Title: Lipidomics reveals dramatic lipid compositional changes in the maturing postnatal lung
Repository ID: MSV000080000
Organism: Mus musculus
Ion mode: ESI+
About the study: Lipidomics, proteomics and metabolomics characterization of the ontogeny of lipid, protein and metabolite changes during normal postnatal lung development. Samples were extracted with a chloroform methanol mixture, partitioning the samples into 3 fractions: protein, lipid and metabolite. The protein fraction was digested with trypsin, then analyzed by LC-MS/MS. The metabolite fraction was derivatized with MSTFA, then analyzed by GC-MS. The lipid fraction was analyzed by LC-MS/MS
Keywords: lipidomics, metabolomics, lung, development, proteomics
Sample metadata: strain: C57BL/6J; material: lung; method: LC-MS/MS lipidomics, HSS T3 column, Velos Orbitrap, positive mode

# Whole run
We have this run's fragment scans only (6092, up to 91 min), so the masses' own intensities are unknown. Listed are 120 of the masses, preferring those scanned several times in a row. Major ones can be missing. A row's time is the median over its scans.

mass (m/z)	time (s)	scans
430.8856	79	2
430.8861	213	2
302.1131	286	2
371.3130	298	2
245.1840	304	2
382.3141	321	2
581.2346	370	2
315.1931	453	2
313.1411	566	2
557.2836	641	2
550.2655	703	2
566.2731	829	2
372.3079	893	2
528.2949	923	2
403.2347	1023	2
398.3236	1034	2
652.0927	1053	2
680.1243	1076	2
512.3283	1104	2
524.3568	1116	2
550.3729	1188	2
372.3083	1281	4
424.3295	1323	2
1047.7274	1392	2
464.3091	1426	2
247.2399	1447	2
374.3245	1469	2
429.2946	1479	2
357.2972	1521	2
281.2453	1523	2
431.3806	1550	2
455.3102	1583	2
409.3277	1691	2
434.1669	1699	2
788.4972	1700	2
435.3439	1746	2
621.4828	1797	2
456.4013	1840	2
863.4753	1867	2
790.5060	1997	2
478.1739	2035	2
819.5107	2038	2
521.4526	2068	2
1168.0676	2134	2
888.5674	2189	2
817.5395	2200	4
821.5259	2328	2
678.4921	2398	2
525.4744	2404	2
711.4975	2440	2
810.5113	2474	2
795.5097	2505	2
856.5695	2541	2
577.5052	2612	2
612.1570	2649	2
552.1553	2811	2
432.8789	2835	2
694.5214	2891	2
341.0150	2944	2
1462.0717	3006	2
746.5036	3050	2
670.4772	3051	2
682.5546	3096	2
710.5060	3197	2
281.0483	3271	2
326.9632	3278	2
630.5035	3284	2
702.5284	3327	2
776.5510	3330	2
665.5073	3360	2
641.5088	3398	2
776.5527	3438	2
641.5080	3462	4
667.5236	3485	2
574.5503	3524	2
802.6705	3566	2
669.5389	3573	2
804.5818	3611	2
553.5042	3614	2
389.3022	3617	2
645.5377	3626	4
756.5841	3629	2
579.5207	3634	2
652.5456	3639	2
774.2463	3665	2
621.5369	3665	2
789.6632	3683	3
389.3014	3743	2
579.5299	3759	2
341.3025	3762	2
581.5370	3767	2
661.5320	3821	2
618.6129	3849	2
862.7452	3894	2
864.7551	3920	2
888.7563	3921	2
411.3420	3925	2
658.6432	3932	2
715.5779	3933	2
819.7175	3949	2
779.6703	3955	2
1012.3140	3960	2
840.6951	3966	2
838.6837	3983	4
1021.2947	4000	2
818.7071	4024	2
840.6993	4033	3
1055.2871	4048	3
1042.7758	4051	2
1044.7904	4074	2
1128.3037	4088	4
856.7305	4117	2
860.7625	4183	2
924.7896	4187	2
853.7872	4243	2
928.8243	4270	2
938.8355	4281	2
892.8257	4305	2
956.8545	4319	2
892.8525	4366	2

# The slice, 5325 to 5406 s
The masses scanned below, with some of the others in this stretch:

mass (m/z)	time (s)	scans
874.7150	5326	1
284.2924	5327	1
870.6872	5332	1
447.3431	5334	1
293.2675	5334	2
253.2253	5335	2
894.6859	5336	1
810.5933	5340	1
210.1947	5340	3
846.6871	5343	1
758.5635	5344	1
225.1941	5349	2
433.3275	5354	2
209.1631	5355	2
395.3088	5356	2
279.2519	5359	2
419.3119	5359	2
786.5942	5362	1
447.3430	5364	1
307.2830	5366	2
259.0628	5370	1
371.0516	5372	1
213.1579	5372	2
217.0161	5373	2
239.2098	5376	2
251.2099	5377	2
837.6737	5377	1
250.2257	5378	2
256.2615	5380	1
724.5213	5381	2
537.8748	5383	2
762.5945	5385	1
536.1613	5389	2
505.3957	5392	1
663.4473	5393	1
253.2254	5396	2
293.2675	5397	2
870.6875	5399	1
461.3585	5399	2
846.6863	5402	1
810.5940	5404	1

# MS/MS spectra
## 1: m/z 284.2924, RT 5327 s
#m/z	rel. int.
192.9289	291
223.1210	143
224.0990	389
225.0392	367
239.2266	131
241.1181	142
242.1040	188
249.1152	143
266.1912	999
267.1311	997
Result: Tentative composition C18H38NO+. Much of the strong signal is not assigned to this ion.

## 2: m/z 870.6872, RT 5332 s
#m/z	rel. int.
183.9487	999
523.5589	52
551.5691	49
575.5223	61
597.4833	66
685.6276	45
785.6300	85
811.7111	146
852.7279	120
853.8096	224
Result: Tentative composition C50H97NO8P+. Much of the strong signal is not assigned to this ion.

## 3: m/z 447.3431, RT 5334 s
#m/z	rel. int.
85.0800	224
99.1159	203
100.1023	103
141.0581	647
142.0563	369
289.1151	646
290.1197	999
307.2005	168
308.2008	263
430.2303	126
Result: Tentative composition C28H47O4+. Much of the strong signal is not assigned to this ion.

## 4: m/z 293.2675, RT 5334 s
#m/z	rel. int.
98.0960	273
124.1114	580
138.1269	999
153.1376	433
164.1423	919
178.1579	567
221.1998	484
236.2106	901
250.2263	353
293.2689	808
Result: Likely formula C17H32N4 ([M+H]+, ion C17H33N4+).

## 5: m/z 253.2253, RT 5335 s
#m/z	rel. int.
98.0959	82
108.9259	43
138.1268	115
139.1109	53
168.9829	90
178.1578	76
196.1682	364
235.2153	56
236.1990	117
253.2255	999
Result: Composition C15H29N2O+; not identified further.

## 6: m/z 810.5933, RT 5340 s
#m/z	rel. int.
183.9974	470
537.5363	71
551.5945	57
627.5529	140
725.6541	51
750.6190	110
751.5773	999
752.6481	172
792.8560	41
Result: Tentative composition C46H85NO8P+. Much of the strong signal is not assigned to this ion.

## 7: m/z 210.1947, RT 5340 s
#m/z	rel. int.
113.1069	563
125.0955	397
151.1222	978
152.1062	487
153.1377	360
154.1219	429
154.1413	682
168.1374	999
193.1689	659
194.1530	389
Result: Mass differences fit NH3 to 193.1689, C3H9N to 151.1222. Composition C12H24N3+; not identified further. This scan alone may not settle the call.

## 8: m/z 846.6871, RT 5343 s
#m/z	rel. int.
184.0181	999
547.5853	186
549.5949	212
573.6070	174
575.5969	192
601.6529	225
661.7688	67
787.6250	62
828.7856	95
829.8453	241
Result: Tentative composition C48H97NO8P+. Much of the strong signal is not assigned to this ion.

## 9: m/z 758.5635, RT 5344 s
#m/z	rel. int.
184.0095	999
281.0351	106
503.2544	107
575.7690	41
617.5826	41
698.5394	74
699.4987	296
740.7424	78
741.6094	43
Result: Tentative composition C42H81NO8P+. This scan alone may not settle the call.

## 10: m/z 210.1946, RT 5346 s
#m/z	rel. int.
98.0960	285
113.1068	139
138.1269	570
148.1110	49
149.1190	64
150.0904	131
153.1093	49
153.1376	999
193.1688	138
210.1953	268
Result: Likely formula C12H23N3 ([M+H]+, ion C12H24N3+).

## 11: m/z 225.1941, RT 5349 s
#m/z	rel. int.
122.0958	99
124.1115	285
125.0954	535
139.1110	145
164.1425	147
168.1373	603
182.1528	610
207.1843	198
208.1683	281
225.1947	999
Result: Likely formula C13H24N2O ([M+H]+, ion C13H25N2O+).

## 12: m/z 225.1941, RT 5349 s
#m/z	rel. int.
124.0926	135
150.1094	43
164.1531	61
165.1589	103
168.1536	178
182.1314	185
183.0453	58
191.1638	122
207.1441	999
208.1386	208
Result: Composition C13H25N2O+; not identified further. This scan alone may not settle the call. Much of the strong signal is not assigned to this ion.

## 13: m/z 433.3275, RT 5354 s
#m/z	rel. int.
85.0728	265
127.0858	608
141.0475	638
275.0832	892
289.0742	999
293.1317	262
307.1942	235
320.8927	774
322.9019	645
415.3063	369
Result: Fragments with one fitting formula: 127.0858 C6H11N2O+. Formula: undetermined. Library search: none.

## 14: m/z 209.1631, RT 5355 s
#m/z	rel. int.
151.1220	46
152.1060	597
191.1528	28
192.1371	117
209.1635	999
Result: Likely formula C12H20N2O ([M+H]+, ion C12H21N2O+).

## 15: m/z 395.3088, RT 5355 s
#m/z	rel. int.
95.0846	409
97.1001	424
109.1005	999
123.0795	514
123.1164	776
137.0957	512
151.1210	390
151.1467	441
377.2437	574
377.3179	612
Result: Fragments with one fitting formula: 151.1467 C11H19+, 137.0957 C9H13O+, 123.1164 C9H15+, 109.1005 C8H13+, 97.1001 C7H13+. Formula: undetermined. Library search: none.

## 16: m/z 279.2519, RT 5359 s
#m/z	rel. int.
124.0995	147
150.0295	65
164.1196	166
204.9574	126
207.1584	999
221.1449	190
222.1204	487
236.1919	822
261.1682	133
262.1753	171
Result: Tentative composition C16H31N4+. This scan alone may not settle the call. Much of the strong signal is not assigned to this ion.

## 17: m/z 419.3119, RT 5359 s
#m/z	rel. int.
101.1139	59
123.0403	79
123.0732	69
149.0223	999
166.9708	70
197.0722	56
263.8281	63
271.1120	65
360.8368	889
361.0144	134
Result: Tentatively Diisononyl phthalate, CC(C)CCCCCCOC(=O)c1ccccc1C(=O)OCCCCCCC(C)C or a related isomer (C26H42O4, [M+H]+).

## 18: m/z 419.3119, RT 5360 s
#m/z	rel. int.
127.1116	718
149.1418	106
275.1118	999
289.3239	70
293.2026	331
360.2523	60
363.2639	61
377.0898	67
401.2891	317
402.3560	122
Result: Tentative composition C26H43O4+. Much of the strong signal is not assigned to this ion.

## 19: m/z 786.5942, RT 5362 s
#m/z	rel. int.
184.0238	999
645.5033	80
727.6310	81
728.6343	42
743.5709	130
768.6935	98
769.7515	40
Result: Tentative composition C44H85NO8P+. Likely class: Glycerophospholipids.

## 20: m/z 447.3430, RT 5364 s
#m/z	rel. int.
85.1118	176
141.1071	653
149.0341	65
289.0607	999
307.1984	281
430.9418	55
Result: Tentative composition C28H47O4+. This scan alone may not settle the call. Much of the strong signal is not assigned to this ion.

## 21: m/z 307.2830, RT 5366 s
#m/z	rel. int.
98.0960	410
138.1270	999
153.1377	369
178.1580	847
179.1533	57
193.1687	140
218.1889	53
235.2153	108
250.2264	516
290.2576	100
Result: Mass differences fit NH3 to 290.2576. Likely formula C18H34N4 ([M+H]+, ion C18H35N4+).
Candidates for C18H34N4 [M+H]+, with the chance of each:
- CC1(C)CC(=NN=C2CC(C)(C)NC(C)(C)C2)CC(C)(C)N1 (0.22)
- CCC1CC(=NN=C2CC(C)(C)NC(C)(C)C2)CC(C)(C)N1 (0.09)
- other (0.69)

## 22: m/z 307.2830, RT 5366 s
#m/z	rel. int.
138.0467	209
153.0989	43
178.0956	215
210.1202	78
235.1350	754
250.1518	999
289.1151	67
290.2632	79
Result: Composition C18H35N4+; not identified further. This scan alone may not settle the call. Much of the strong signal is not assigned to this ion.

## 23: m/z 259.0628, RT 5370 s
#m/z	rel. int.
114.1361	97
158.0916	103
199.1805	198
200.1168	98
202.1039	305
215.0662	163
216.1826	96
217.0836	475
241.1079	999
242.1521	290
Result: Formula: undetermined. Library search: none.

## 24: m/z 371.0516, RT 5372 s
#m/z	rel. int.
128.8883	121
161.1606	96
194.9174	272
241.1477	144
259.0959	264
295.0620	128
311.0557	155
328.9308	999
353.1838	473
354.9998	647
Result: Reads as metal adduct ion. This scan alone may not settle the call.

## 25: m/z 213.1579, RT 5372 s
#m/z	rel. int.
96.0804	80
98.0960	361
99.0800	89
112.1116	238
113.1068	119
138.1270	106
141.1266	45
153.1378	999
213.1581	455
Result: Composition C11H21N2O2+; not identified further.

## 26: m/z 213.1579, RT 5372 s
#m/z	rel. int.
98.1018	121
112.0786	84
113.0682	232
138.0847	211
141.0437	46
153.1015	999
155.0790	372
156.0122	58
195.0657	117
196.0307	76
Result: Tentative composition C11H21N2O2+. Much of the strong signal is not assigned to this ion.

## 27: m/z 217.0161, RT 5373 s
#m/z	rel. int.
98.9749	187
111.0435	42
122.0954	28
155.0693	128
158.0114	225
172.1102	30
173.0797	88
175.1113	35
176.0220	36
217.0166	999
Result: Fragments with one fitting formula: 111.0435 C6H7O2+. Formula: undetermined. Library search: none.

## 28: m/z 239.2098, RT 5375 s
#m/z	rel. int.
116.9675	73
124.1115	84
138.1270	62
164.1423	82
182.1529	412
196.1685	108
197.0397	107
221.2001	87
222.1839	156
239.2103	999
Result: Likely formula C14H26N2O ([M+H]+, ion C14H27N2O+).

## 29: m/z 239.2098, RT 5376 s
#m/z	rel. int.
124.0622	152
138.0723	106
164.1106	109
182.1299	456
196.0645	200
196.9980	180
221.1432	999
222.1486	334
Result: Composition C14H27N2O+; not identified further. This scan alone may not settle the call. Much of the strong signal is not assigned to this ion.

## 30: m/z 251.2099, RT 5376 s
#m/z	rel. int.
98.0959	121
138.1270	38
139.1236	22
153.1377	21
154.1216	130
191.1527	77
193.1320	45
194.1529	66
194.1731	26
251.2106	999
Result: Formula only (level 4): C15H26N2O, [M+H]+.

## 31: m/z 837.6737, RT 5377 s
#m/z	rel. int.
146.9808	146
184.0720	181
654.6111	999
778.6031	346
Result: Mass differences fit C3H9N to 778.6031. Probably SM 42:1;O2, C47H95N2O6P, as [M+Na]+.

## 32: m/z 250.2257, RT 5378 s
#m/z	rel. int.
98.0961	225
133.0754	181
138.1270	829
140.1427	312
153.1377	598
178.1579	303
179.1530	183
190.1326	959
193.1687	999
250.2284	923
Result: Fragments with one fitting formula: 153.1377 C9H17N2+, 140.1427 C9H18N+, 138.1270 C9H16N+, 98.0961 C6H12N+. Formula: undetermined. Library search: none.

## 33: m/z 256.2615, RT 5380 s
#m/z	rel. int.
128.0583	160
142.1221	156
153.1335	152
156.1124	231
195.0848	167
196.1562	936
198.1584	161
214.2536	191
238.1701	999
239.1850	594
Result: Tentative composition C16H34NO+. Much of the strong signal is not assigned to this ion.

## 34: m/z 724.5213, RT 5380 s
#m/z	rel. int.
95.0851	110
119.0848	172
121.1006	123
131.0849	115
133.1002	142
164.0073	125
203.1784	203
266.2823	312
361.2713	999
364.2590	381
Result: Composition C41H75NO7P+; not identified further.

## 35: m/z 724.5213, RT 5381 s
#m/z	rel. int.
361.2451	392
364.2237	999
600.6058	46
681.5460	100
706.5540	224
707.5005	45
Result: Tentative composition C41H75NO7P+. This scan alone may not settle the call.

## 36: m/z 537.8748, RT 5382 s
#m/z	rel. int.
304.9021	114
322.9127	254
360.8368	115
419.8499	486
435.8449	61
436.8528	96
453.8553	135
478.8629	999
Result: Reads as inorganic or metal-containing ion.

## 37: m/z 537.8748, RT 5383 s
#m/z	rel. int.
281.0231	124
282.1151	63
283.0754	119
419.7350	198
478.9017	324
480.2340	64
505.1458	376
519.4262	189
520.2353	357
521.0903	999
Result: Reads as inorganic or metal-containing ion. This scan alone may not settle the call.

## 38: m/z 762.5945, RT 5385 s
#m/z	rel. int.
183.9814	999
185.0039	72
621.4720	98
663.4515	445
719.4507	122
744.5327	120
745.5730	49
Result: Tentative composition C42H85NO8P+. This scan alone may not settle the call. Much of the strong signal is not assigned to this ion.

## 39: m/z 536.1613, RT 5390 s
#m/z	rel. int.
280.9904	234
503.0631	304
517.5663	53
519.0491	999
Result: Reads as siloxane background ion. This scan alone may not settle the call.

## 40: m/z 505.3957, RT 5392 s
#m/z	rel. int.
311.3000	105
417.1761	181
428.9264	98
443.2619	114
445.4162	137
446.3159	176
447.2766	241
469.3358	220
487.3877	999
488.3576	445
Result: Mass differences fit H2O to 487.3877. Tentative composition C30H53N2O4+.

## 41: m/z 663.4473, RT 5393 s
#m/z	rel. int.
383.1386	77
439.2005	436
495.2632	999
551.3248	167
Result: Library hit: Tris(2,4-di-tert-butylphenyl)phosphate; C42H63O4P; [M+H]+; CC(C)(C)c1ccc(OP(=O)(Oc2ccc(C(C)(C)C)cc2C(C)(C)C)Oc2ccc(C(C)(C)C)cc2C(C)(C)C)c(C(C)(C)C)c1.

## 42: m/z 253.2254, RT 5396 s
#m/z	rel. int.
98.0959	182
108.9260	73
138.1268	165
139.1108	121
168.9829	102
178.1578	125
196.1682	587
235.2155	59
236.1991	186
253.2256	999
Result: Composition C15H29N2O+; not identified further.

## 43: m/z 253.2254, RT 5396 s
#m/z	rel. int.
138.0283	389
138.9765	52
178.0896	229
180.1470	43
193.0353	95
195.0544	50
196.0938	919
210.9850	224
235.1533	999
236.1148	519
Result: Composition C15H29N2O+; not identified further. This scan alone may not settle the call. Much of the strong signal is not assigned to this ion.

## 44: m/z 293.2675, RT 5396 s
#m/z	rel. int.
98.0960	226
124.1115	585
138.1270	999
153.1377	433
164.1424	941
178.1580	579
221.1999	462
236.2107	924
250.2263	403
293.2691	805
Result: Likely formula C17H32N4 ([M+H]+, ion C17H33N4+).

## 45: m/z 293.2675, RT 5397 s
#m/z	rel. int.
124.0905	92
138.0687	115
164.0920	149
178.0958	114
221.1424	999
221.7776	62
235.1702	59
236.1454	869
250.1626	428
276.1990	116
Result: Composition C17H33N4+; not identified further. This scan alone may not settle the call. Much of the strong signal is not assigned to this ion.

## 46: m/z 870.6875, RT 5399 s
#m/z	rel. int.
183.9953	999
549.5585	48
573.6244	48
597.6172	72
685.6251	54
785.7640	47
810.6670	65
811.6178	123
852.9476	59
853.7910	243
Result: Mass differences fit C3H9N to 811.6178. Tentative composition C50H97NO8P+.

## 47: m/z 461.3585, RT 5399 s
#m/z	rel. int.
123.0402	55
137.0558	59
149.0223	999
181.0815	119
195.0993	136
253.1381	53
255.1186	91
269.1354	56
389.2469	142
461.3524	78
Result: Likely formula C29H48O4 ([M+H]+, ion C29H49O4+). Likely class: Benzene and substituted derivatives.
Candidates for C29H48O4 [M+H]+, with the chance of each:
- 1-O-decyl 2-O-undecyl benzene-1,2-dicarboxylate, CCCCCCCCCCCOC(=O)c1ccccc1C(=O)OCCCCCCCCCC (0.20)
- 2-henicosoxycarbonylbenzoic acid, CCCCCCCCCCCCCCCCCCCCCOC(=O)c1ccccc1C(=O)O (0.07)
- other (0.73)

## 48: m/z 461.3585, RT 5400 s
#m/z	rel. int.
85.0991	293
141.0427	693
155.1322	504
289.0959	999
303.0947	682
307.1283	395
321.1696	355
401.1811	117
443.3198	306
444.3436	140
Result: Tentative composition C29H49O4+. This scan alone may not settle the call. Much of the strong signal is not assigned to this ion.

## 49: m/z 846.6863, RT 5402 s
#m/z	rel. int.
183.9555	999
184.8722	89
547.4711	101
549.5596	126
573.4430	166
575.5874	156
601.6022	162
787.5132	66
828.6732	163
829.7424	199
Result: Tentative composition C48H97NO8P+.

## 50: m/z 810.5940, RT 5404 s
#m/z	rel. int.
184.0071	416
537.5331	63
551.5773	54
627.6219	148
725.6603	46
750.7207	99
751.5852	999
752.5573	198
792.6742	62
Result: Probably PC 38:4, C46H84NO8P, as [M+H]+.

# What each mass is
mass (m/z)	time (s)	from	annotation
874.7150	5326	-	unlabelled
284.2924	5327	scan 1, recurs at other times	tentatively C18H38NO+ (the spectrum may be mixed) (perhaps background, or a peak's tail)
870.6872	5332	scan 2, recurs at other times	tentatively C50H97NO8P+ (the spectrum may be mixed) (perhaps background, or a peak's tail)
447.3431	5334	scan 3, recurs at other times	tentatively C28H47O4+ (the spectrum may be mixed) (perhaps background, or a peak's tail)
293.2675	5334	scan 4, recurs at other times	probably C17H32N4 [M+H]+ (perhaps background, or a peak's tail)
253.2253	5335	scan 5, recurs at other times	C15H29N2O+ (perhaps background, or a peak's tail)
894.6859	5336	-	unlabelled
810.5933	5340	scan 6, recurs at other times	tentatively C46H85NO8P+ (the spectrum may be mixed) (perhaps background, or a peak's tail)
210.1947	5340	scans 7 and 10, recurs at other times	probably C12H23N3 [M+H]+ (perhaps background, or a peak's tail)
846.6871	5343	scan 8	tentatively C48H97NO8P+ (the spectrum may be mixed)
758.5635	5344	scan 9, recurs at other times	tentatively C42H81NO8P+ (perhaps background, or a peak's tail)
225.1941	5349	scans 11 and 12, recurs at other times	probably C13H24N2O [M+H]+ (perhaps background, or a peak's tail)
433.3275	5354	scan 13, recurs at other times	unlabelled (perhaps background, or a peak's tail)
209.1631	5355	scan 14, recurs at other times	probably C12H20N2O [M+H]+ (perhaps background, or a peak's tail)
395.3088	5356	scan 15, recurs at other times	unlabelled (perhaps background, or a peak's tail)
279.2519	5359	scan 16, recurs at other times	tentatively C16H31N4+ (the spectrum may be mixed) (perhaps background, or a peak's tail)
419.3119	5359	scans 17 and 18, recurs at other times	tentatively Diisononyl phthalate or an isomer, C26H42O4 [M+H]+, usually a lab contaminant (perhaps background, or a peak's tail)
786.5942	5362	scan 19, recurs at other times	tentatively C44H85NO8P+ (perhaps background, or a peak's tail)
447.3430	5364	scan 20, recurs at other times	tentatively C28H47O4+ (the spectrum may be mixed) (perhaps background, or a peak's tail)
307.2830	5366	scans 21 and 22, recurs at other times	probably C18H34N4 [M+H]+ (perhaps background, or a peak's tail)
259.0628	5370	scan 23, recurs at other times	unlabelled (perhaps background, or a peak's tail)
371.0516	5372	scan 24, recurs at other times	probably a metal adduct ion (perhaps background, or a peak's tail)
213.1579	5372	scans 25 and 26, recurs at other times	C11H21N2O2+ (perhaps background, or a peak's tail)
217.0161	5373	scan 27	unlabelled
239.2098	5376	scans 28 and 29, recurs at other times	probably C14H26N2O [M+H]+ (perhaps background, or a peak's tail)
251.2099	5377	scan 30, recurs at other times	probably C15H26N2O [M+H]+ (perhaps background, or a peak's tail)
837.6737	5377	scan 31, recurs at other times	likely SM 42:1;O2, C47H95N2O6P [M+Na]+ (perhaps background, or a peak's tail)
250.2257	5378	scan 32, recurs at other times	unlabelled (perhaps background, or a peak's tail)
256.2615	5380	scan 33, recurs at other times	tentatively C16H34NO+ (the spectrum may be mixed) (perhaps background, or a peak's tail)
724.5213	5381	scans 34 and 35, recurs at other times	C41H75NO7P+ (perhaps background, or a peak's tail)
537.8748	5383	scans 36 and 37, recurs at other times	probably an inorganic or metal-containing ion (perhaps background, or a peak's tail)
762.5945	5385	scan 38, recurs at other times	tentatively C42H85NO8P+ (the spectrum may be mixed) (perhaps background, or a peak's tail)
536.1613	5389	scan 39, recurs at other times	probably a siloxane background ion (perhaps background, or a peak's tail)
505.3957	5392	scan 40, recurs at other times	tentatively C30H53N2O4+ (perhaps background, or a peak's tail)
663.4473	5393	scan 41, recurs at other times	putatively Tris(2,4-di-tert-butylphenyl)phosphate, C42H63O4P [M+H]+, usually a lab contaminant (perhaps background, or a peak's tail)
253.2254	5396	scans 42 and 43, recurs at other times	C15H29N2O+ (perhaps background, or a peak's tail)
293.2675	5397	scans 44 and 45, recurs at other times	probably C17H32N4 [M+H]+ (perhaps background, or a peak's tail)
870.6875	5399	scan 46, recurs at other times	tentatively C50H97NO8P+ (perhaps background, or a peak's tail)
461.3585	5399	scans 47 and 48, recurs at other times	probably C29H48O4 [M+H]+ (perhaps background, or a peak's tail)
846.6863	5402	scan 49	tentatively C48H97NO8P+
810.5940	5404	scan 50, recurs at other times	likely PC 38:4, C46H84NO8P [M+H]+ (perhaps background, or a peak's tail)